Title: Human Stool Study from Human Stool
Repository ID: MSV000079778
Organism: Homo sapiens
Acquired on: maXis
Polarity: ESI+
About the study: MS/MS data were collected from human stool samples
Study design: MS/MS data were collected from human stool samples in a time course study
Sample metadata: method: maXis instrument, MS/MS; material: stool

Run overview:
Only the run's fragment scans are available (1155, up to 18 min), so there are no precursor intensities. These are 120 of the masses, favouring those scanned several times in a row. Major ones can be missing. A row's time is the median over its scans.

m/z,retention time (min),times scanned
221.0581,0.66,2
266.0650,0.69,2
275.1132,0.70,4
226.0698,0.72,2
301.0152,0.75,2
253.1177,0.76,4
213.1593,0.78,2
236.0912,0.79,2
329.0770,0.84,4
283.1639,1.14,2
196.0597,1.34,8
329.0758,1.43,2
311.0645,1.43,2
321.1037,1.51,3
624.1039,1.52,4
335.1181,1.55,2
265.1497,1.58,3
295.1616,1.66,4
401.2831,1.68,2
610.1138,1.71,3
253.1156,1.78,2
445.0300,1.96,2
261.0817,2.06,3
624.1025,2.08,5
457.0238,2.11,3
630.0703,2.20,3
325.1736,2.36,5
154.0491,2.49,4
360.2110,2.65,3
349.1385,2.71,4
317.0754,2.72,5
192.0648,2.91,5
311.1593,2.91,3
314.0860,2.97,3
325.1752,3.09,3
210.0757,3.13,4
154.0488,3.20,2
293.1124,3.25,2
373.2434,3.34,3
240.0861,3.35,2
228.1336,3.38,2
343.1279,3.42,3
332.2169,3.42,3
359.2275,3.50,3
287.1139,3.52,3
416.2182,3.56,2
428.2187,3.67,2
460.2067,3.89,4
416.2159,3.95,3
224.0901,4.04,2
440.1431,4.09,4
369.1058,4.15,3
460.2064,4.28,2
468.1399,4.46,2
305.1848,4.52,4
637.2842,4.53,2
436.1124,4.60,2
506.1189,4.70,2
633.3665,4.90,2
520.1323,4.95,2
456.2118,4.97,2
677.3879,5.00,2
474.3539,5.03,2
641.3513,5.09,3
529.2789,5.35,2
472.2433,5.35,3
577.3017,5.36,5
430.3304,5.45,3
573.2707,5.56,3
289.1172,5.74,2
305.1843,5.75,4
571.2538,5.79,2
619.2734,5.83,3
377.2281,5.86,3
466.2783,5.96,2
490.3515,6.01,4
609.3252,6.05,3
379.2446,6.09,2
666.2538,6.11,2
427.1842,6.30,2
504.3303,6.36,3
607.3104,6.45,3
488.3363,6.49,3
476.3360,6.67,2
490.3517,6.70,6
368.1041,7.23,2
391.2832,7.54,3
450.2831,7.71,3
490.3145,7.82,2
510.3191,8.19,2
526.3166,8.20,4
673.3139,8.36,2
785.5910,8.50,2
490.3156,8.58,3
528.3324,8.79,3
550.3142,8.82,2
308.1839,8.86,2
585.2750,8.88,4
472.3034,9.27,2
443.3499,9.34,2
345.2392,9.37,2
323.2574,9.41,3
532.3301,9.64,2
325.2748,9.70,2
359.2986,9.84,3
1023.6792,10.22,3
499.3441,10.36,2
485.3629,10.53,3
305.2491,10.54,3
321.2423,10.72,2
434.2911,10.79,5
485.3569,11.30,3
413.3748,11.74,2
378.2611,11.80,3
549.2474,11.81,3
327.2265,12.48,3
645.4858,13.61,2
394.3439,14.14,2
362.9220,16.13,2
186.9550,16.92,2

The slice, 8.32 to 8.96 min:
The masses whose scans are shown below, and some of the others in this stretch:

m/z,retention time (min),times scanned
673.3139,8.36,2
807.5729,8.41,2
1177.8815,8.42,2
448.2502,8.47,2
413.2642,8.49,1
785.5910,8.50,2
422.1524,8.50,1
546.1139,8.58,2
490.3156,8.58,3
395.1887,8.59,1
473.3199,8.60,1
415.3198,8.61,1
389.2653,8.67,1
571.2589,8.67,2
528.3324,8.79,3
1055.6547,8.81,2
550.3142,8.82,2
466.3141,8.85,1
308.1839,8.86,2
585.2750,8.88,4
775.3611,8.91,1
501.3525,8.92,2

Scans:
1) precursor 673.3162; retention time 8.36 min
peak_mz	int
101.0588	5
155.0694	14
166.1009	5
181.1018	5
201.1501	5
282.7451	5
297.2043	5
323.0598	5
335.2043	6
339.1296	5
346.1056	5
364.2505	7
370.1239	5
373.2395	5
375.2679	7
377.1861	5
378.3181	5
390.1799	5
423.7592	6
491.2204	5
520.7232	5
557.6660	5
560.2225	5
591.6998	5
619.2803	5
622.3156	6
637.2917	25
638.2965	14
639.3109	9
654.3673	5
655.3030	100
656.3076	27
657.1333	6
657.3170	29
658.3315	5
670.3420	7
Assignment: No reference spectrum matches. Candidate ion formulas, none certain: C43H45O7+, score 0.61. The first would be C43H44O7 as [M+H]+. Under C43H45O7+: fragments: 655.3030 C43H43O6+, 637.2917 C43H41O5+, 619.2803 C43H39O4+, 491.2204 C33H31O4+, 377.1861 C28H25O+, 375.2679 C27H35O+, 335.2043 C16H31O7+, 297.2043 C17H29O4+, 181.1018 C14H13+, 155.0694 C8H11O3+, 101.0588 C5H9O2+. Neutral losses: H2O to 655.3030, 2 H2O to 637.2917.

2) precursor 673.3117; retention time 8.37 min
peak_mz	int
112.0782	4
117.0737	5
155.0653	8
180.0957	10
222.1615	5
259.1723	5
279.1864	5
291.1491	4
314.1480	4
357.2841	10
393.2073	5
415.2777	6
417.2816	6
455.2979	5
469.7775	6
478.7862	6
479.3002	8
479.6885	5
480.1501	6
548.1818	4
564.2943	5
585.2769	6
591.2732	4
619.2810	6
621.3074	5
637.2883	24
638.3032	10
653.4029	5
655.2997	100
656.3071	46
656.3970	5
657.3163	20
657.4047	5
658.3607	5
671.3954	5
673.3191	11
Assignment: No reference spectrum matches. No formula scored well. Neutral losses: H2O to 655.2997, 2 H2O to 637.2883.

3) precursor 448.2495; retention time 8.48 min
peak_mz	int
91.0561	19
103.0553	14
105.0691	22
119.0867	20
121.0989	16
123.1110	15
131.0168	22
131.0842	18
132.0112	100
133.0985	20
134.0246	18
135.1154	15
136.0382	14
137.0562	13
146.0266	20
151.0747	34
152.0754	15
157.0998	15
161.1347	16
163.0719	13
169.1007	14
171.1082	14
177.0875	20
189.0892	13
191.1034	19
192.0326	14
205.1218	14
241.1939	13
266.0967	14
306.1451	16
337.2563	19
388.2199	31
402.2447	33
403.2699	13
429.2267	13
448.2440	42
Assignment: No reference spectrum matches. No formula scored well. Neutral losses: CH2O2 to 402.2447. Fragments with one fitting formula: 169.1007 C13H13+.

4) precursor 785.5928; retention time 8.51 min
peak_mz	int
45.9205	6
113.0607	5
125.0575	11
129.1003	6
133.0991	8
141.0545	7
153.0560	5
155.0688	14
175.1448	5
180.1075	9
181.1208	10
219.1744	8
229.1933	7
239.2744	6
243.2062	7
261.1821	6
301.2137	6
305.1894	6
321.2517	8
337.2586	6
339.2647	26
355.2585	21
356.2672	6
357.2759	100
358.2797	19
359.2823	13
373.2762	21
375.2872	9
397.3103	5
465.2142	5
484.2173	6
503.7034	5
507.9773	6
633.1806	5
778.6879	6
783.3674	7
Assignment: Best ion formula, uncertain: C48H81O8+.
Peaks: 133.0991 = C10H13+; 141.0545 = C7H9O3+; 155.0688 = C8H11O3+; 181.1208 = C11H17O2+; 219.1744 = C15H23O+; 229.1933 = C17H25+; 261.1821 = C17H25O2+; 301.2137 = C20H29O2+; 305.1894 = C22H25O+; 337.2586 = C17H37O6+; 339.2647 = C24H35O+; 355.2585 = C24H35O2+; 357.2759 = C24H37O2+; 375.2872 = C24H39O3+; 397.3103 = C27H41O2+

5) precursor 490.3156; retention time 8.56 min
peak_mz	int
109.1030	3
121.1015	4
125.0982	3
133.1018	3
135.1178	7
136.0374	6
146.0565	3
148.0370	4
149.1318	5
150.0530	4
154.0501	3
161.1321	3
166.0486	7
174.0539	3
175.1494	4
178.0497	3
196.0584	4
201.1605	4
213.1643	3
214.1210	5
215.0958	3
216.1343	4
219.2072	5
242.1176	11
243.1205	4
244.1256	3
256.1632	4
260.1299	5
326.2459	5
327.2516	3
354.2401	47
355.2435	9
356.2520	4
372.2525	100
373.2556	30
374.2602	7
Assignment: C28H44NO6+; most likely C28H43NO6 as [M+H]+. No structure assigned.
Peaks: 136.0374 = C7H6NO2+; 148.0370 = C8H6NO2+; 149.1318 = C11H17+; 150.0530 = C8H8NO2+; 166.0486 = C8H8NO3+; 196.0584 = C9H10NO4+; 214.1210 = C14H16NO+; 242.1176 = C15H16NO2+; 326.2459 = C22H32NO+; 354.2401 = C23H32NO2+; 372.2525 = C23H34NO3+

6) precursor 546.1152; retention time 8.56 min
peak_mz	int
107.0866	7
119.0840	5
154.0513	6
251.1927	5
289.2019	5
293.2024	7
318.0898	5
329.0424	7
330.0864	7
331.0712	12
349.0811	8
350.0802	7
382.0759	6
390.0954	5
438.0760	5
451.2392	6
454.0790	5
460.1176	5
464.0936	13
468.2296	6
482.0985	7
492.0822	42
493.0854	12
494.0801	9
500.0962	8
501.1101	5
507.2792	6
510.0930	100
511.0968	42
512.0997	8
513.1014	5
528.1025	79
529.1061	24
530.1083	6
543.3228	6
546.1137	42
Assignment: C27H20N3O10+; most likely C27H19N3O10 as [M+H]+. No structure assigned.
Peaks: 119.0840 = C9H11+; 330.0864 = C19H12N3O3+; 390.0954 = C22H16NO6+; 438.0760 = C22H16NO9+; 464.0936 = C24H18NO9+; 482.0985 = C26H16N3O7+; 492.0822 = C27H14N3O7+; 494.0801 = C23H16N3O10+; 510.0930 = C27H16N3O8+; 528.1025 = C27H18N3O9+; 546.1137 = precursor

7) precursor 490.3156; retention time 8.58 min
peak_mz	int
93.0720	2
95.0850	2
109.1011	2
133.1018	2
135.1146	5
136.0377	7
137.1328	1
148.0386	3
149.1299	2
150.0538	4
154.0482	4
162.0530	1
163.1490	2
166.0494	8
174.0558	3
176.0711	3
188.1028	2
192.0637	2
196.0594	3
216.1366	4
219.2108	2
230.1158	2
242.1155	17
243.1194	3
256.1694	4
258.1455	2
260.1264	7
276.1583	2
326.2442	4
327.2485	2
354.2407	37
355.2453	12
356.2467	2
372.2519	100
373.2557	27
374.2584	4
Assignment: C28H44NO6+; most likely C28H43NO6 as [M+H]+. No structure assigned.
Peaks: 135.1146 = C10H15+; 136.0377 = C7H6NO2+; 166.0494 = C8H8NO3+; 242.1155 = C15H16NO2+; 260.1264 = C15H18NO3+; 326.2442 = C22H32NO+; 354.2407 = C23H32NO2+; 372.2519 = C23H34NO3+

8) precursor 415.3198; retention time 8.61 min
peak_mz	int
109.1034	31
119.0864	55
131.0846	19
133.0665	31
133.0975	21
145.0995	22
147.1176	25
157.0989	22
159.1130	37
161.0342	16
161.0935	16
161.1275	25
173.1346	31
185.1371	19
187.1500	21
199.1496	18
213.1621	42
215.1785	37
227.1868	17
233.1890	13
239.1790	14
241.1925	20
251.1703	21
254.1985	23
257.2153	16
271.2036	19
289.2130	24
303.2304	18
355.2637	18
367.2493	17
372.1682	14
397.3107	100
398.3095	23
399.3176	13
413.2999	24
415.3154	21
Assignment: Composition C27H43O3+; not identified further.

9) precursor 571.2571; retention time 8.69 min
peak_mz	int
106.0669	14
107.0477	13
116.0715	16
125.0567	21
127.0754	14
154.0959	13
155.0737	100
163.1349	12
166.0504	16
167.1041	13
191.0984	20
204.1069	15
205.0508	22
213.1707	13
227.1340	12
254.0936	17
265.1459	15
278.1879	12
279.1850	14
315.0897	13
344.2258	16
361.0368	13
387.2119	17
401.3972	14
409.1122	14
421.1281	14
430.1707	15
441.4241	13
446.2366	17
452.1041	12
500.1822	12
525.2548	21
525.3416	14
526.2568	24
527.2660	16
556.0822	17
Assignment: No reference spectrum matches. No formula scored well. Neutral losses: CO2 to 527.2660, CH2O2 to 525.2548.

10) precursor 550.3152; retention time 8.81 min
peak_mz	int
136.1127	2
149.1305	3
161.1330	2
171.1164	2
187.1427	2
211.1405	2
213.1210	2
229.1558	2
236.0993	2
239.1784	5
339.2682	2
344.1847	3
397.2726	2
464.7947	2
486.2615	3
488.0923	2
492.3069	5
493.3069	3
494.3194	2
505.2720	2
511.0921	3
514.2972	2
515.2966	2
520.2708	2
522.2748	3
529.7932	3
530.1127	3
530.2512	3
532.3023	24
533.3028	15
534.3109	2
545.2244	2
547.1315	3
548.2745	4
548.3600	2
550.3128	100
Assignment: C31H45NNaO6+; most likely C31H45NO6 as [M+Na]+. No structure assigned. A better scan would help confirm this.
Possible structures for C31H45NO6 [M+Na]+ (probability): CC(CCC(=O)Nc1ccc(O)c(C(=O)O)c1)C1CCC2C3CCC4CC(O)CCC4(C)C3CC(O)C12C (in silico): 0.13; CC(CCC(=O)Nc1ccc(O)c(C(=O)O)c1)C1CCC2C3C(O)CC4CC(O)CCC4(C)C3CCC12C: 0.04; something else: 0.83
Peaks: 136.1127 = C9H14N+; 161.1330 = C12H17+; 171.1164 = C13H15+; 239.1784 = C18H23+; 339.2682 = C24H35O+; 344.1847 = C20H26NO4+; 522.2748 = C29H41NNaO6+; 532.3023 = C31H43NNaO5+; 550.3128 = precursor

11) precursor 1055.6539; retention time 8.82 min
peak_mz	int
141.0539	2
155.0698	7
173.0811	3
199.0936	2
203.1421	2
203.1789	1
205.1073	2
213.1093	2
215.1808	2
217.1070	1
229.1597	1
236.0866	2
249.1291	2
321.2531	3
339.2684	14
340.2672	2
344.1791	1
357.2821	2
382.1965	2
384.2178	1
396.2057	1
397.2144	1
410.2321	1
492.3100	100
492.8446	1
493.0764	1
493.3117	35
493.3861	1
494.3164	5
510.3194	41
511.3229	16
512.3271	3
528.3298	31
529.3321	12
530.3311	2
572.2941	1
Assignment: Elutes with scan 10, and the two masses fit one molecule, C31H45NO6, as [M+Na]+ there and [2M+H]+ here. The ion is then C62H91N2O12+.
Peaks: 155.0698 = C8H11O3+; 339.2684 = C24H35O+; 510.3194 = C31H44NO5+

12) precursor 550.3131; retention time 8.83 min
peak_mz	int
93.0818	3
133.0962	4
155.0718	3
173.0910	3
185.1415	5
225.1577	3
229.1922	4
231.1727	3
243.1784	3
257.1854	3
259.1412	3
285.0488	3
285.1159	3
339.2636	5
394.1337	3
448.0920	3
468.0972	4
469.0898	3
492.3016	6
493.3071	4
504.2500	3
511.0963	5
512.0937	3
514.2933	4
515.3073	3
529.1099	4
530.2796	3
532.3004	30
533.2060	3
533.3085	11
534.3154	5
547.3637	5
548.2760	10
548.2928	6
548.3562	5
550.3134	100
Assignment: C31H45NNaO6+; most likely C31H45NO6 as [M+Na]+. No structure assigned. Class: Steroids and steroid derivatives. A better scan would help confirm this.
Possible structures for C31H45NO6 [M+Na]+ (probability): CC(CCC(=O)Nc1ccc(O)c(C(=O)O)c1)C1CCC2C3CCC4CC(O)CCC4(C)C3CC(O)C12C (in silico): 0.13; CC(CCC(=O)Nc1ccc(O)c(C(=O)O)c1)C1CCC2C3C(O)CC4CC(O)CCC4(C)C3CCC12C: 0.04; something else: 0.83
Peaks: 257.1854 = C16H26NaO+; 492.3016 = C29H43NNaO4+; 532.3004 = C31H43NNaO5+; 550.3134 = precursor

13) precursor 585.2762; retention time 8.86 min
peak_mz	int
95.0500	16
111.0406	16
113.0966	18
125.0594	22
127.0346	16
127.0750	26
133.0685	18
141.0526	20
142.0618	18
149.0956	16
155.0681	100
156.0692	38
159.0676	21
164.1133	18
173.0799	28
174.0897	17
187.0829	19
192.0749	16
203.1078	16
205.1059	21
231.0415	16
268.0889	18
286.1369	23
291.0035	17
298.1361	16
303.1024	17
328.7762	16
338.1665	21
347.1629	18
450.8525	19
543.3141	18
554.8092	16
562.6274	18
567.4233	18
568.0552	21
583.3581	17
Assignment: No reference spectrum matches. No formula scored well. Fragments with one fitting formula: 113.0966 C7H13O+, 95.0500 C6H7O+.

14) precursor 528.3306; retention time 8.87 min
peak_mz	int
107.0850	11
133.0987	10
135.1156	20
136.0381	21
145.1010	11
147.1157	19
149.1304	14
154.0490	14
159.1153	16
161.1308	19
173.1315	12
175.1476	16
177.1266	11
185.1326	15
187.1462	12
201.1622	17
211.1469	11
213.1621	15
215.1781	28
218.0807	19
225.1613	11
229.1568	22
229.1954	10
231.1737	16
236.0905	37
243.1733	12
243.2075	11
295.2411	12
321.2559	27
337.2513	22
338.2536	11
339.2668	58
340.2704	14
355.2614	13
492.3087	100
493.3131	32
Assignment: Appears at about the same time as scan 10, and together they fit one molecule, C31H45NO6, as [M+Na]+ there and [M+H]+ here. The ion is then C31H46NO6+.
Peaks: 107.0850 = C8H11+; 135.1156 = C10H15+; 136.0381 = C7H6NO2+; 145.1010 = C11H13+; 147.1157 = C11H15+; 149.1304 = C11H17+; 154.0490 = C7H8NO3+; 159.1153 = C12H15+; 161.1308 = C12H17+; 173.1315 = C13H17+; 175.1476 = C13H19+; 177.1266 = C12H17O+; 185.1326 = C14H17+; 187.1462 = C14H19+; 201.1622 = C15H21+; 211.1469 = C16H19+; 213.1621 = C16H21+; 215.1781 = C16H23+; 218.0807 = C12H12NO3+; 225.1613 = C17H21+; 229.1568 = C16H21O+; 229.1954 = C17H25+; 231.1737 = C16H23O+; 236.0905 = C12H14NO4+; 243.1733 = C17H23O+; 243.2075 = C18H27+; 295.2411 = C22H31+; 321.2559 = C24H33+; 337.2513 = C24H33O+; 339.2668 = C24H35O+; 355.2614 = C24H35O2+; 492.3087 = C31H42NO4+

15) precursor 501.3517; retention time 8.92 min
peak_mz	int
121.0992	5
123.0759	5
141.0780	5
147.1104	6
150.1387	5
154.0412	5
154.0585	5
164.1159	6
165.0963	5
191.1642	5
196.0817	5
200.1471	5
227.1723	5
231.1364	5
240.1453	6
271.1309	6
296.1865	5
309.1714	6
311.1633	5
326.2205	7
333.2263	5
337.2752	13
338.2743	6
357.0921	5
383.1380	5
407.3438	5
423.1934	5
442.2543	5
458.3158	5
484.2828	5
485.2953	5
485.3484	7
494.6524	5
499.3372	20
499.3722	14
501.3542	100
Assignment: Best ion formula, uncertain: C31H49O5+. A better scan would help confirm this.

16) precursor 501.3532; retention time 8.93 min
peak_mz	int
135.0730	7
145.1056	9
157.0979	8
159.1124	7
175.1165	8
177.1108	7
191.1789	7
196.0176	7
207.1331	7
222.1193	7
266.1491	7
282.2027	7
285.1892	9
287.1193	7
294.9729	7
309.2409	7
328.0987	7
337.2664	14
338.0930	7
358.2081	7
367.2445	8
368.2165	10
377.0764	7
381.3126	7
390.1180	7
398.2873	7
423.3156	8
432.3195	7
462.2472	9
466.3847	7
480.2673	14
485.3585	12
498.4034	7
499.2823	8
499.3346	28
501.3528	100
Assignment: Best ion formula, uncertain: C31H49O5+. A better scan would help confirm this.

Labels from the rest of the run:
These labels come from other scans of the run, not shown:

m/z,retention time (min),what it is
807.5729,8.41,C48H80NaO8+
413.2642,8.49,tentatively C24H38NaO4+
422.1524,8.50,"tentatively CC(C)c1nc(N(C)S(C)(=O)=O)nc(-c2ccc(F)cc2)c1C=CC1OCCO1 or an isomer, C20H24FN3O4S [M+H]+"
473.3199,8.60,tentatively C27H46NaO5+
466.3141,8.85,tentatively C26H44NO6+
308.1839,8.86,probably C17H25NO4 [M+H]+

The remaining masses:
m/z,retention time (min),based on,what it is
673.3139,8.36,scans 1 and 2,no label
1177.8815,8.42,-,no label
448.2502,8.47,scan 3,no label
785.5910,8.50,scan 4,tentatively C48H81O8+
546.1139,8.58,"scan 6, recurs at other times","probably C27H19N3O10 [M+H]+ (perhaps background, or a peak's tail)"
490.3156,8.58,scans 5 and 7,probably C28H43NO6 [M+H]+
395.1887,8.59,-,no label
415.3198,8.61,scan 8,probably C27H43O3+
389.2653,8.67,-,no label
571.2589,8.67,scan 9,no label
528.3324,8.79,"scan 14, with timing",probably [M+H]+ of the molecule that gives 550.3142 (C31H45NO6)
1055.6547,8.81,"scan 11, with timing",probably [2M+H]+ of the molecule that gives 550.3142 (C31H45NO6)
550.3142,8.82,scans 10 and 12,probably C31H45NO6 [M+Na]+
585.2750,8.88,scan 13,no label
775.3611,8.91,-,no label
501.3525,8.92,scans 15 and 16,tentatively C31H49O5+

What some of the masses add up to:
- At 8.82 min, 3 masses probably come from one molecule, C31H45NO6: 550.3142 [M+Na]+, 528.3324 [M+H]+ and 1055.6547 [2M+H]+.